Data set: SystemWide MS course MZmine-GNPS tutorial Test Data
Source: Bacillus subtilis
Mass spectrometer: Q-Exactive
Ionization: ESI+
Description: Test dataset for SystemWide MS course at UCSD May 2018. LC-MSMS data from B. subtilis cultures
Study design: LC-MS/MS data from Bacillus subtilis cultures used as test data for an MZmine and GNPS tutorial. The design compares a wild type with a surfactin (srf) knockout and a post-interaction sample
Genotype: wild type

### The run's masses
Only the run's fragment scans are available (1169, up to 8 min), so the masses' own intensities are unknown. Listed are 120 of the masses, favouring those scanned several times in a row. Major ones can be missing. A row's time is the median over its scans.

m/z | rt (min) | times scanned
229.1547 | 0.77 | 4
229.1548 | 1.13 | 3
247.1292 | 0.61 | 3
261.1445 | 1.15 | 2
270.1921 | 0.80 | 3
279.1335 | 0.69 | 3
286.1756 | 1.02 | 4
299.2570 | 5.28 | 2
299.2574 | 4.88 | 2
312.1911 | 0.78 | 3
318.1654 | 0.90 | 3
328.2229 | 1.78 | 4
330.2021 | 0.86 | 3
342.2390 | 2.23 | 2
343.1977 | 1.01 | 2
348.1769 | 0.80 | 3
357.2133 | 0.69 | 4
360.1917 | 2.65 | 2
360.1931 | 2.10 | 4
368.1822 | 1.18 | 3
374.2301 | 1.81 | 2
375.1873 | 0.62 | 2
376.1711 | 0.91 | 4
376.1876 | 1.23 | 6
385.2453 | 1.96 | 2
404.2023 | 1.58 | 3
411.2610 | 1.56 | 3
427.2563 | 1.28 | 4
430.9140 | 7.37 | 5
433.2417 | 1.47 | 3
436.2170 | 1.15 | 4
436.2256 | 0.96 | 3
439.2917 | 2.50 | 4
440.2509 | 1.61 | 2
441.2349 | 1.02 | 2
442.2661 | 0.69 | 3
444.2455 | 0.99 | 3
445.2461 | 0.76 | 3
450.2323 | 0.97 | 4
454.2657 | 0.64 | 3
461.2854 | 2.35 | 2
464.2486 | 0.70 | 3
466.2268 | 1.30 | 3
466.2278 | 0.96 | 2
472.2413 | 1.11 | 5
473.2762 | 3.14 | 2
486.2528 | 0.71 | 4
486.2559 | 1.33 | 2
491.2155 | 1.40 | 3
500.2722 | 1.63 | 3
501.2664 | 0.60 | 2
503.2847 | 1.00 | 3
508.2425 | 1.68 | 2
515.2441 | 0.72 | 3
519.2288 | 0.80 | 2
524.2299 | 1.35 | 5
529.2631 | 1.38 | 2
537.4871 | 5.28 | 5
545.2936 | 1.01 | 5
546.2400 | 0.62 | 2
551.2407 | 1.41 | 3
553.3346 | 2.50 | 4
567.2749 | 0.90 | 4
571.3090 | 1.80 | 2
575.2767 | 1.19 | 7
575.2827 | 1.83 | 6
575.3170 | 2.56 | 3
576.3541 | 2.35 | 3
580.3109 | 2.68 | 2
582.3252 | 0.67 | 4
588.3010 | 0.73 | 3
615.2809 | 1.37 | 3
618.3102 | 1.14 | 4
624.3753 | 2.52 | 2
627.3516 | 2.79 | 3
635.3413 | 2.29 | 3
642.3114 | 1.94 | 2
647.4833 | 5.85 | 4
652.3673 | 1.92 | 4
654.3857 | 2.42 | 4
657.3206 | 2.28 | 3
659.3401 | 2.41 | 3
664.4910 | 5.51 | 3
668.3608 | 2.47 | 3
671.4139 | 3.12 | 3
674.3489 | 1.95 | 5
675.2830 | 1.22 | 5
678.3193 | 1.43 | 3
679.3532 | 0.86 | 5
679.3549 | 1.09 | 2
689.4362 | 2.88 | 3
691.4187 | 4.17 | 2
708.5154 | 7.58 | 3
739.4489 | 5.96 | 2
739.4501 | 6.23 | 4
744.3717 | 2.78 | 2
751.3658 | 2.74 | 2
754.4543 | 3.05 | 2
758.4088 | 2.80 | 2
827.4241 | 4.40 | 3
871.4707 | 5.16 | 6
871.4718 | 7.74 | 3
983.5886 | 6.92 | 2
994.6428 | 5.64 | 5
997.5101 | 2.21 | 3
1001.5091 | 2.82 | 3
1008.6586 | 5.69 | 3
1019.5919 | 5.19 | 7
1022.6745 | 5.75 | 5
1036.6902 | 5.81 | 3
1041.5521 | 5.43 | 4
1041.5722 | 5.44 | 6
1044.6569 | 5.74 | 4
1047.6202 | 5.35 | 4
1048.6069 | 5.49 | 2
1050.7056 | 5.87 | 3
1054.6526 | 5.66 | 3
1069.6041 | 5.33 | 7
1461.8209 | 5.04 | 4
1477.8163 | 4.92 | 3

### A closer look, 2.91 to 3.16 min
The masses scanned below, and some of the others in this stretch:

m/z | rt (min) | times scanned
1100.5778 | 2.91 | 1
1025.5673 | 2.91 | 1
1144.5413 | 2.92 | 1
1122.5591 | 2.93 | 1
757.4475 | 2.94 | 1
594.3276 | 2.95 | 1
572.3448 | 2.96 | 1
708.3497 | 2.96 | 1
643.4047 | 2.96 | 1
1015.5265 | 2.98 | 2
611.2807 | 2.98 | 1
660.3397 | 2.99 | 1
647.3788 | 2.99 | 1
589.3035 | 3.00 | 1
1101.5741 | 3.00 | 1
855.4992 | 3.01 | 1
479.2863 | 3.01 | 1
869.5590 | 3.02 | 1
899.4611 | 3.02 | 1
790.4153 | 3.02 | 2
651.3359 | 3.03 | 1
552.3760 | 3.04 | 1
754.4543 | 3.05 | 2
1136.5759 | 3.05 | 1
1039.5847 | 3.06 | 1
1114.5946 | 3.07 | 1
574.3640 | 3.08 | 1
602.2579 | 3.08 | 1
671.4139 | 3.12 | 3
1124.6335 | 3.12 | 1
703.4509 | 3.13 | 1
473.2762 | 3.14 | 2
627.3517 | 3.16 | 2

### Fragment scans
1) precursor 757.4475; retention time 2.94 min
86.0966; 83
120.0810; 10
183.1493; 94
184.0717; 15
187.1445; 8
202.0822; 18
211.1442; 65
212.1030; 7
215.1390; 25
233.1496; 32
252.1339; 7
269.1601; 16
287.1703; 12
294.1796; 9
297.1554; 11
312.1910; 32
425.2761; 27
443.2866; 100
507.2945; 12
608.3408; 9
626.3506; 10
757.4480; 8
Low-mass fragments fit 120.0810 C8H10N+, 86.0966 C5H12N+. Formula: undetermined. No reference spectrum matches.

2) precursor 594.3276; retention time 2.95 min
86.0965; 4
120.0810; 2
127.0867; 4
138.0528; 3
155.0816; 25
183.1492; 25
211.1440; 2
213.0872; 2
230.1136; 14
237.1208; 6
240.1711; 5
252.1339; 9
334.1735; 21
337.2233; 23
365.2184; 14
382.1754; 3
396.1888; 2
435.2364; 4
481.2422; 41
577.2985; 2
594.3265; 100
Best ion formula, uncertain: C30H45N5NaO6+.
Fragment ions: m/z 594.3265 precursor; m/z 577.2985 C30H42N4NaO6+ loss of NH3; m/z 481.2422 C24H34N4NaO5+; m/z 435.2364 C23H32N4NaO3+; m/z 365.2184 C18H29N4O4+; m/z 337.2233 C17H29N4O3+; m/z 334.1735 C15H25N3NaO4+; m/z 252.1339 C12H18N3O3+; m/z 240.1711 C12H22N3O2+; m/z 237.1208 C10H18N2NaO3+; m/z 230.1136 C9H16N3O4+; m/z 213.0872 C9H13N2O4+; m/z 211.1440 C11H19N2O2+; m/z 183.1492 C10H19N2O+; m/z 155.0816 C7H11N2O2+; m/z 138.0528 C5H9NNaO2+; m/z 127.0867 C6H11N2O+; m/z 120.0810 C8H10N+; m/z 86.0965 C5H12N+

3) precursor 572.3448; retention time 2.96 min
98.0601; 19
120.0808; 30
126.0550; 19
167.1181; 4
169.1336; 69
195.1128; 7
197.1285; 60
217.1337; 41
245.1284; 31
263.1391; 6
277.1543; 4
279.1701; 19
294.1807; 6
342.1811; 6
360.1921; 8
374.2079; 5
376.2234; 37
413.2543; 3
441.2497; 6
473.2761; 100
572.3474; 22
[M+H]+ of C30H45N5O6; a weak lead is CC(C)CC(NC(=O)C(Cc1ccccc1)NC(=O)C1CCCN1C(=O)C1CCCN1C(=O)C(N)C(C)C)C(=O)O or something close to it. Likely class: Polypeptides.
Fragment ions: m/z 572.3474 precursor; m/z 473.2761 C25H37N4O5+ loss of C5H9NO; m/z 441.2497 C24H33N4O4+; m/z 376.2234 C20H30N3O4+; m/z 374.2079 C20H28N3O4+; m/z 360.1921 C19H26N3O4+; m/z 342.1811 C19H24N3O3+; m/z 294.1807 C15H24N3O3+; m/z 279.1701 C15H23N2O3+; m/z 277.1543 C15H21N2O3+; m/z 263.1391 C14H19N2O3+; m/z 245.1284 C14H17N2O2+; m/z 217.1337 C13H17N2O+; m/z 197.1285 C10H17N2O2+; m/z 195.1128 C10H15N2O2+; m/z 169.1336 C9H17N2O+; m/z 126.0550 C6H8NO2+; m/z 120.0808 C8H10N+; m/z 98.0601 C5H8NO+

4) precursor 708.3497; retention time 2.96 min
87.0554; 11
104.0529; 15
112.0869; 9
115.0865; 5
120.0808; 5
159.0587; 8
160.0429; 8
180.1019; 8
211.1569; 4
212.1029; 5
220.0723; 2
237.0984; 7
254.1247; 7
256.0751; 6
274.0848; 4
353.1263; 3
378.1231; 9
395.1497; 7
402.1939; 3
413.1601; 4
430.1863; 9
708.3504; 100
Low-mass fragments fit 120.0808 C8H10N+, 115.0865 C5H11N2O+, 112.0869 C5H10N3+, 87.0554 C3H7N2O+. Often a marker: 120.0808 (phenylalanine immonium); isomers are possible. Formula: undetermined. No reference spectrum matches.

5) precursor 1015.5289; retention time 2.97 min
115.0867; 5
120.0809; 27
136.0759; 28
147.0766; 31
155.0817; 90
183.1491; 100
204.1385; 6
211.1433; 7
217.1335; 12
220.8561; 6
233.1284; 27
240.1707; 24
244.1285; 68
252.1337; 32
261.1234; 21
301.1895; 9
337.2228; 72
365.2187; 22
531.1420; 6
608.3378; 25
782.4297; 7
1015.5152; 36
Low-mass fragments fit 155.0817 C7H11N2O2+, 147.0766 C5H11N2O3+, 136.0759 C8H10NO+, 120.0809 C8H10N+. Often a marker: 136.0759 (tyrosine immonium), 120.0809 (phenylalanine immonium); isomers are possible. Formula: undetermined. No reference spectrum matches.

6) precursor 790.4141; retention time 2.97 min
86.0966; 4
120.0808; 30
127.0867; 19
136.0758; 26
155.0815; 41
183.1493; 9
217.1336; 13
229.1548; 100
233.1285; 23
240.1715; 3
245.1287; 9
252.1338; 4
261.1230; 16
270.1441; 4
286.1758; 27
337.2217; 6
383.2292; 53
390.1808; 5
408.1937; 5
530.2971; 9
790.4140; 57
[M+H]+ of C41H55N7O9; probably CCC(C)C(NC(=O)C1CCCN1C(=O)CNC(=O)C1CCCN1C(=O)C(Cc1ccccc1)NC(=O)C1CCCN1C(=O)C(N)Cc1ccc(O)cc1)C(=O)O or a near isomer.
Fragment ions: m/z 790.4140 precursor; m/z 530.2971 C27H40N5O6+; m/z 408.1937 C24H22N7+; m/z 390.1808 C23H24N3O3+; m/z 383.2292 C18H31N4O5+; m/z 337.2217 C16H33O7+; m/z 286.1758 C13H24N3O4+; m/z 270.1441 C12H20N3O4+; m/z 261.1230 C14H17N2O3+; m/z 252.1338 C12H18N3O3+; m/z 245.1287 C14H17N2O2+; m/z 233.1285 C13H17N2O2+; m/z 229.1548 C11H21N2O3+; m/z 217.1336 C13H17N2O+; m/z 183.1493 C10H19N2O+; m/z 155.0815 C7H11N2O2+; m/z 136.0758 C8H10NO+; m/z 127.0867 C6H11N2O+; m/z 120.0808 C8H10N+; m/z 86.0966 C5H12N+

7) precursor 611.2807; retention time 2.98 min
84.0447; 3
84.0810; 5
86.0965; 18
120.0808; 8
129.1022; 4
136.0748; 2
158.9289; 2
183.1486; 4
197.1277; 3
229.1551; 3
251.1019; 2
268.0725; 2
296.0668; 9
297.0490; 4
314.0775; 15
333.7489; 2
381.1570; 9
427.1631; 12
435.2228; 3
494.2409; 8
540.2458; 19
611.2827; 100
Low-mass fragments fit 129.1022 C6H13N2O+, 120.0808 C8H10N+, 86.0965 C5H12N+, 84.0810 C5H10N+, 84.0447 C4H6NO+. Often a marker: 120.0808 (phenylalanine immonium), 86.0965 (leucine or isoleucine immonium), 84.0810 (lysine or pipecolate immonium); isomers are possible. Formula: undetermined. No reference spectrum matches.

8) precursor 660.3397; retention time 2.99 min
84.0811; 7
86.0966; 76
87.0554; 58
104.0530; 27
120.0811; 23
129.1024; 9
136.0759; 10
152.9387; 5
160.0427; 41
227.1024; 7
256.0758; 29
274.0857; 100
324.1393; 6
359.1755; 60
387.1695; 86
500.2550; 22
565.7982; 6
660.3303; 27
Low-mass fragments fit 136.0759 C8H10NO+, 129.1024 C6H13N2O+, 120.0811 C8H10N+, 87.0554 C3H7N2O+, 86.0966 C5H12N+, 84.0811 C5H10N+. Often a marker: 120.0811 (phenylalanine immonium), 86.0966 (leucine or isoleucine immonium); isomers are possible. Formula: undetermined. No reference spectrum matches.

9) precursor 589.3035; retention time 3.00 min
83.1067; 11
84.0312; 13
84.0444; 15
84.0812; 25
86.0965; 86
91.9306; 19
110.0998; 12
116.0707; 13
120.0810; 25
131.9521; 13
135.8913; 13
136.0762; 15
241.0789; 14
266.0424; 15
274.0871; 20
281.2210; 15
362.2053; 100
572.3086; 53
Low-mass fragments fit 136.0762 C8H10NO+, 120.0810 C8H10N+, 116.0707 C5H10NO2+, 86.0965 C5H12N+, 84.0812 C5H10N+, 84.0444 C4H6NO+. Often a marker: 136.0762 (tyrosine immonium), 120.0810 (phenylalanine immonium), 86.0965 (leucine or isoleucine immonium); isomers are possible. Formula: undetermined. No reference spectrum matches.

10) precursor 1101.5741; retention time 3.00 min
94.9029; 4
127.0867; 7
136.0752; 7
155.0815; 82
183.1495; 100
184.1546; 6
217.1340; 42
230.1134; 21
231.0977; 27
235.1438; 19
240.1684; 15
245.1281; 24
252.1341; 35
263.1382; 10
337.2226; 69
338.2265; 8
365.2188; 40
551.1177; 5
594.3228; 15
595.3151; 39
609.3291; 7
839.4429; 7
Low-mass fragments fit 155.0815 C7H11N2O2+, 127.0867 C6H11N2O+. Formula: undetermined. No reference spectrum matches.

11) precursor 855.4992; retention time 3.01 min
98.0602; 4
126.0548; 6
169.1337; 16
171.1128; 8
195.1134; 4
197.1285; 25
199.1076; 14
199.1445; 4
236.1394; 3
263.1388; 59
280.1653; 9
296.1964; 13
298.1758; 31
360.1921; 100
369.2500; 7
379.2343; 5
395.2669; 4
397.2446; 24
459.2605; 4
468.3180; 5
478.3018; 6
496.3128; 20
[M+H]+ of C43H66N8O10; a weak lead is CC(C)C(NC(=O)C(NC(=O)C1CCCN1C(=O)C(N)C(C)O)C(C)C)C(=O)NC(C(=O)N1CCCC1C(=O)N1CCCC1C(=O)NC(Cc1ccccc1)C(=O)O)C(C)C or something close to it. Likely class: Polypeptides.
Fragment ions: m/z 298.1758 C14H24N3O4+; m/z 296.1964 C15H26N3O3+; m/z 280.1653 C14H22N3O3+; m/z 263.1388 C14H19N2O3+; m/z 199.1076 C9H15N2O3+; m/z 197.1285 C10H17N2O2+; m/z 171.1128 C8H15N2O2+; m/z 169.1337 C9H17N2O+; m/z 126.0548 C6H8NO2+

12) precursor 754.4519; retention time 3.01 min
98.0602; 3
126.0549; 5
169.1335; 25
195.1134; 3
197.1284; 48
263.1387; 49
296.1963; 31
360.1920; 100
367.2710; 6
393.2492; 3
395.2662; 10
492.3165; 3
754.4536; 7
Likely formula C39H59N7O8 ([M+H]+, ion C39H60N7O8+). Likely class: Polypeptides.
Structure candidates for C39H59N7O8 [M+H]+, most likely first: CC(C)C(N)C(=O)N1CCCC1C(=O)NC(C(=O)NC(C(=O)N1CCCC1C(=O)N1CCCC1C(=O)NC(Cc1ccccc1)C(=O)O)C(C)C)C(C)C (in silico) 12%; something else 88%
Fragment ions: m/z 754.4536 precursor; m/z 395.2662 C20H35N4O4+; m/z 367.2710 C19H35N4O3+; m/z 360.1920 C19H26N3O4+; m/z 296.1963 C15H26N3O3+; m/z 263.1387 C14H19N2O3+; m/z 197.1284 C10H17N2O2+; m/z 169.1335 C9H17N2O+; m/z 126.0549 C6H8NO2+

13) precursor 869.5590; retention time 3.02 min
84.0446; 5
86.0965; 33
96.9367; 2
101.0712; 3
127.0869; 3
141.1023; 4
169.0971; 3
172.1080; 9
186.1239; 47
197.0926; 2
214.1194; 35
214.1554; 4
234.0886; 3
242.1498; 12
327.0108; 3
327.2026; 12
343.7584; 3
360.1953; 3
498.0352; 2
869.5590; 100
Low-mass fragments fit 172.1080 C7H14N3O2+, 169.0971 C8H13N2O2+, 141.1023 C7H13N2O+, 127.0869 C6H11N2O+, 101.0712 C4H9N2O+, 86.0965 C5H12N+, 84.0446 C4H6NO+. Often a marker: 86.0965 (leucine or isoleucine immonium); isomers are possible. Formula: undetermined. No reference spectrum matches.

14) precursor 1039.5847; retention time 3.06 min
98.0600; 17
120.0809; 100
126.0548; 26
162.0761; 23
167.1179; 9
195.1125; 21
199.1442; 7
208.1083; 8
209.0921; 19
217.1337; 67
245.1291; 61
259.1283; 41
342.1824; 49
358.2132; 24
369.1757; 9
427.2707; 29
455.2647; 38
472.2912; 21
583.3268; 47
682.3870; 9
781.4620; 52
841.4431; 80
Low-mass fragments fit 167.1179 C9H15N2O+, 162.0761 C6H12NO4+, 126.0548 C6H8NO2+, 120.0809 C8H10N+, 98.0600 C5H8NO+. Often a marker: 120.0809 (phenylalanine immonium); isomers are possible. Formula: undetermined. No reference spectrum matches.

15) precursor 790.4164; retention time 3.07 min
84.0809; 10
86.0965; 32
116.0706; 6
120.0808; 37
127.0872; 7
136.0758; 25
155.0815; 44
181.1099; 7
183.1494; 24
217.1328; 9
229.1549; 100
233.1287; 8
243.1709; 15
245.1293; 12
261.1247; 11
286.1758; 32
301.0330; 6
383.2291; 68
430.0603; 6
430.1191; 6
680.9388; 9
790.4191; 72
Low-mass fragments fit 155.0815 C7H11N2O2+, 136.0758 C8H10NO+, 127.0872 C6H11N2O+, 120.0808 C8H10N+, 116.0706 C5H10NO2+, 86.0965 C5H12N+, 84.0809 C5H10N+. Often a marker: 136.0758 (tyrosine immonium), 120.0808 (phenylalanine immonium), 86.0965 (leucine or isoleucine immonium); isomers are possible. Formula: undetermined. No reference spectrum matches.

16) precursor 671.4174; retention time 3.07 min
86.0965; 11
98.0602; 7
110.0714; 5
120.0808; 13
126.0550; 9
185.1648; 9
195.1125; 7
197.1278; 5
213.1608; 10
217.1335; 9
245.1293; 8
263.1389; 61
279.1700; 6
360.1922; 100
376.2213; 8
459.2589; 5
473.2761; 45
Low-mass fragments fit 126.0550 C6H8NO2+, 120.0808 C8H10N+, 98.0602 C5H8NO+, 86.0965 C5H12N+. Formula: undetermined. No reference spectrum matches.

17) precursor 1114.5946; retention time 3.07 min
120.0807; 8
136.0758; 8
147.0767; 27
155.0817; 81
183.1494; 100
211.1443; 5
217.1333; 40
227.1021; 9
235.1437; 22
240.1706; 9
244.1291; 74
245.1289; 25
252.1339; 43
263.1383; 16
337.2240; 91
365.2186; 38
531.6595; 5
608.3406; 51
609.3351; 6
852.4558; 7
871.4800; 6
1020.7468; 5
Low-mass fragments fit 155.0817 C7H11N2O2+, 147.0767 C5H11N2O3+, 136.0758 C8H10NO+, 120.0807 C8H10N+. Formula: undetermined. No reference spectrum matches.

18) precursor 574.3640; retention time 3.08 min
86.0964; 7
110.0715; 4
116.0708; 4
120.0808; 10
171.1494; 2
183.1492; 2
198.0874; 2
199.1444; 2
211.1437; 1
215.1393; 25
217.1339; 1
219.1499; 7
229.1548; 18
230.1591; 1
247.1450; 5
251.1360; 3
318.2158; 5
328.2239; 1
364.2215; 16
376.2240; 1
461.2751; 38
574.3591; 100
Low-mass fragments fit 120.0808 C8H10N+, 116.0708 C5H10NO2+, 110.0715 C5H8N3+, 86.0964 C5H12N+. Often a marker: 120.0808 (phenylalanine immonium), 86.0964 (leucine or isoleucine immonium); isomers are possible. Formula: undetermined. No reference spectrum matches.

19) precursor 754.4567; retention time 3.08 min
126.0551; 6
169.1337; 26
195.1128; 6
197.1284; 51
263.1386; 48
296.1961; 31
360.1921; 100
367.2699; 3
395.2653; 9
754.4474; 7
Low-mass fragments fit 169.1337 C9H17N2O+, 126.0551 C6H8NO2+. Formula: undetermined. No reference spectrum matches.

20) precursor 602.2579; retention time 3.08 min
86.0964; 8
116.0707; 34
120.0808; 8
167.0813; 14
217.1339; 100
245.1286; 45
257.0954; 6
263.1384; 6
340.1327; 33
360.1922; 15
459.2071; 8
Low-mass fragments fit 167.0813 C8H11N2O2+, 120.0808 C8H10N+, 116.0707 C5H10NO2+, 86.0964 C5H12N+. Formula: undetermined. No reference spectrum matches.

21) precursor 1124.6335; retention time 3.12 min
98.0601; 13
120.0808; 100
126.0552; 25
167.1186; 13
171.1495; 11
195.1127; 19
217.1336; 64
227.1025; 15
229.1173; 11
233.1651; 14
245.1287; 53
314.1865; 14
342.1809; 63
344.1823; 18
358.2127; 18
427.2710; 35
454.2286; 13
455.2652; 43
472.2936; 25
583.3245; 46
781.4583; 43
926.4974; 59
Low-mass fragments fit 171.1495 C9H19N2O+, 126.0552 C6H8NO2+, 120.0808 C8H10N+, 98.0601 C5H8NO+. Often a marker: 120.0808 (phenylalanine immonium); isomers are possible. Formula: undetermined. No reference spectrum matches.

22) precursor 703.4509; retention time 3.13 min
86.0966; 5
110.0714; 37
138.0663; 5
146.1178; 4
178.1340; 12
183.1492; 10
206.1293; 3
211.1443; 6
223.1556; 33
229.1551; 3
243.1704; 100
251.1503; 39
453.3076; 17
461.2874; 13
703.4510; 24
Low-mass fragments fit 110.0714 C5H8N3+, 86.0966 C5H12N+. Often a marker: 110.0714 (histidine immonium); isomers are possible. Formula: undetermined. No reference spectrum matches.

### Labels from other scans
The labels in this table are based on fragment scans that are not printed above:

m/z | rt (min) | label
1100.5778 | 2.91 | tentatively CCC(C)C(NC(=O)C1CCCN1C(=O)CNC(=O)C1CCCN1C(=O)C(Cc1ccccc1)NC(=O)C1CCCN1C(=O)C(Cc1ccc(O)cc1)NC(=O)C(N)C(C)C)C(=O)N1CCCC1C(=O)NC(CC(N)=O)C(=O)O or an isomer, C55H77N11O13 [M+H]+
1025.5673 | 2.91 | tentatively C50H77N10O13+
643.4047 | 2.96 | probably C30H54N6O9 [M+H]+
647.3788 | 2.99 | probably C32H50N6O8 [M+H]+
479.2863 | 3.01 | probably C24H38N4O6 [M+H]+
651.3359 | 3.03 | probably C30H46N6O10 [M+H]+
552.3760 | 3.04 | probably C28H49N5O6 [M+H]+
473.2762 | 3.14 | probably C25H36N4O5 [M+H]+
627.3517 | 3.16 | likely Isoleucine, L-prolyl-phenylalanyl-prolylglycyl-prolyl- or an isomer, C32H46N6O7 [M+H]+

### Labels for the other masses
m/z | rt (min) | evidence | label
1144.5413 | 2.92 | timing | probably [M+2Na-H]+ of the molecule that gives 1100.5778 (C55H77N11O13)
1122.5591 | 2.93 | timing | probably [M+Na]+ of the molecule that gives 1100.5778 (C55H77N11O13)
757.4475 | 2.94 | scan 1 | unlabelled
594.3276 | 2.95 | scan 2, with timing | probably [M+Na]+ of the molecule that gives 572.3448 (C30H45N5O6)
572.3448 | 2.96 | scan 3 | tentatively CC(C)CC(NC(=O)C(Cc1ccccc1)NC(=O)C1CCCN1C(=O)C1CCCN1C(=O)C(N)C(C)C)C(=O)O or an isomer, C30H45N5O6 [M+H]+
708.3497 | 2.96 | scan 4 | unlabelled
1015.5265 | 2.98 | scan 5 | unlabelled
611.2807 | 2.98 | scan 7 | unlabelled
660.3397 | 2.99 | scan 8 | unlabelled
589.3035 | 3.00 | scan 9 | unlabelled
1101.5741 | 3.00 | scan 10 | unlabelled
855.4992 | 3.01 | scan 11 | tentatively CC(C)C(NC(=O)C(NC(=O)C1CCCN1C(=O)C(N)C(C)O)C(C)C)C(=O)NC(C(=O)N1CCCC1C(=O)N1CCCC1C(=O)NC(Cc1ccccc1)C(=O)O)C(C)C or an isomer, C43H66N8O10 [M+H]+
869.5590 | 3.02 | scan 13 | unlabelled
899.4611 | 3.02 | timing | probably [M+2Na-H]+ of the molecule that gives 855.4992 (C43H66N8O10)
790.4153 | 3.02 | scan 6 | likely CCC(C)C(NC(=O)C1CCCN1C(=O)CNC(=O)C1CCCN1C(=O)C(Cc1ccccc1)NC(=O)C1CCCN1C(=O)C(N)Cc1ccc(O)cc1)C(=O)O or an isomer, C41H55N7O9 [M+H]+
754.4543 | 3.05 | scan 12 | probably C39H59N7O8 [M+H]+
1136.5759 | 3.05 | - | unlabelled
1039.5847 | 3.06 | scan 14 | unlabelled
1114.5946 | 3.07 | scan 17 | unlabelled
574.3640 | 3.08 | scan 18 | unlabelled
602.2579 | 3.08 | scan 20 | unlabelled
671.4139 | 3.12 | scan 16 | unlabelled
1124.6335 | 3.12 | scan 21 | unlabelled
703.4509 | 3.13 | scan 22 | unlabelled

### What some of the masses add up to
- At 2.91 min, 3 masses probably come from one molecule, tentatively CCC(C)C(NC(=O)C1CCCN1C(=O)CNC(=O)C1CCCN1C(=O)C(Cc1ccccc1)NC(=O)C1CCCN1C(=O)C(Cc1ccc(O)cc1)NC(=O)C(N)C(C)C)C(=O)N1CCCC1C(=O)NC(CC(N)=O)C(=O)O or an isomer (C55H77N11O13): 1100.5778 [M+H]+, 1122.5591 [M+Na]+ and 1144.5413 [M+2Na-H]+.
- At 2.96 min, 2 masses probably come from one molecule, tentatively CC(C)CC(NC(=O)C(Cc1ccccc1)NC(=O)C1CCCN1C(=O)C1CCCN1C(=O)C(N)C(C)C)C(=O)O or an isomer (C30H45N5O6): 572.3448 [M+H]+ and 594.3276 [M+Na]+.
- At 3.01 min, 2 masses probably come from one molecule, tentatively CC(C)C(NC(=O)C(NC(=O)C1CCCN1C(=O)C(N)C(C)O)C(C)C)C(=O)NC(C(=O)N1CCCC1C(=O)N1CCCC1C(=O)NC(Cc1ccccc1)C(=O)O)C(C)C or an isomer (C43H66N8O10): 855.4992 [M+H]+ and 899.4611 [M+2Na-H]+.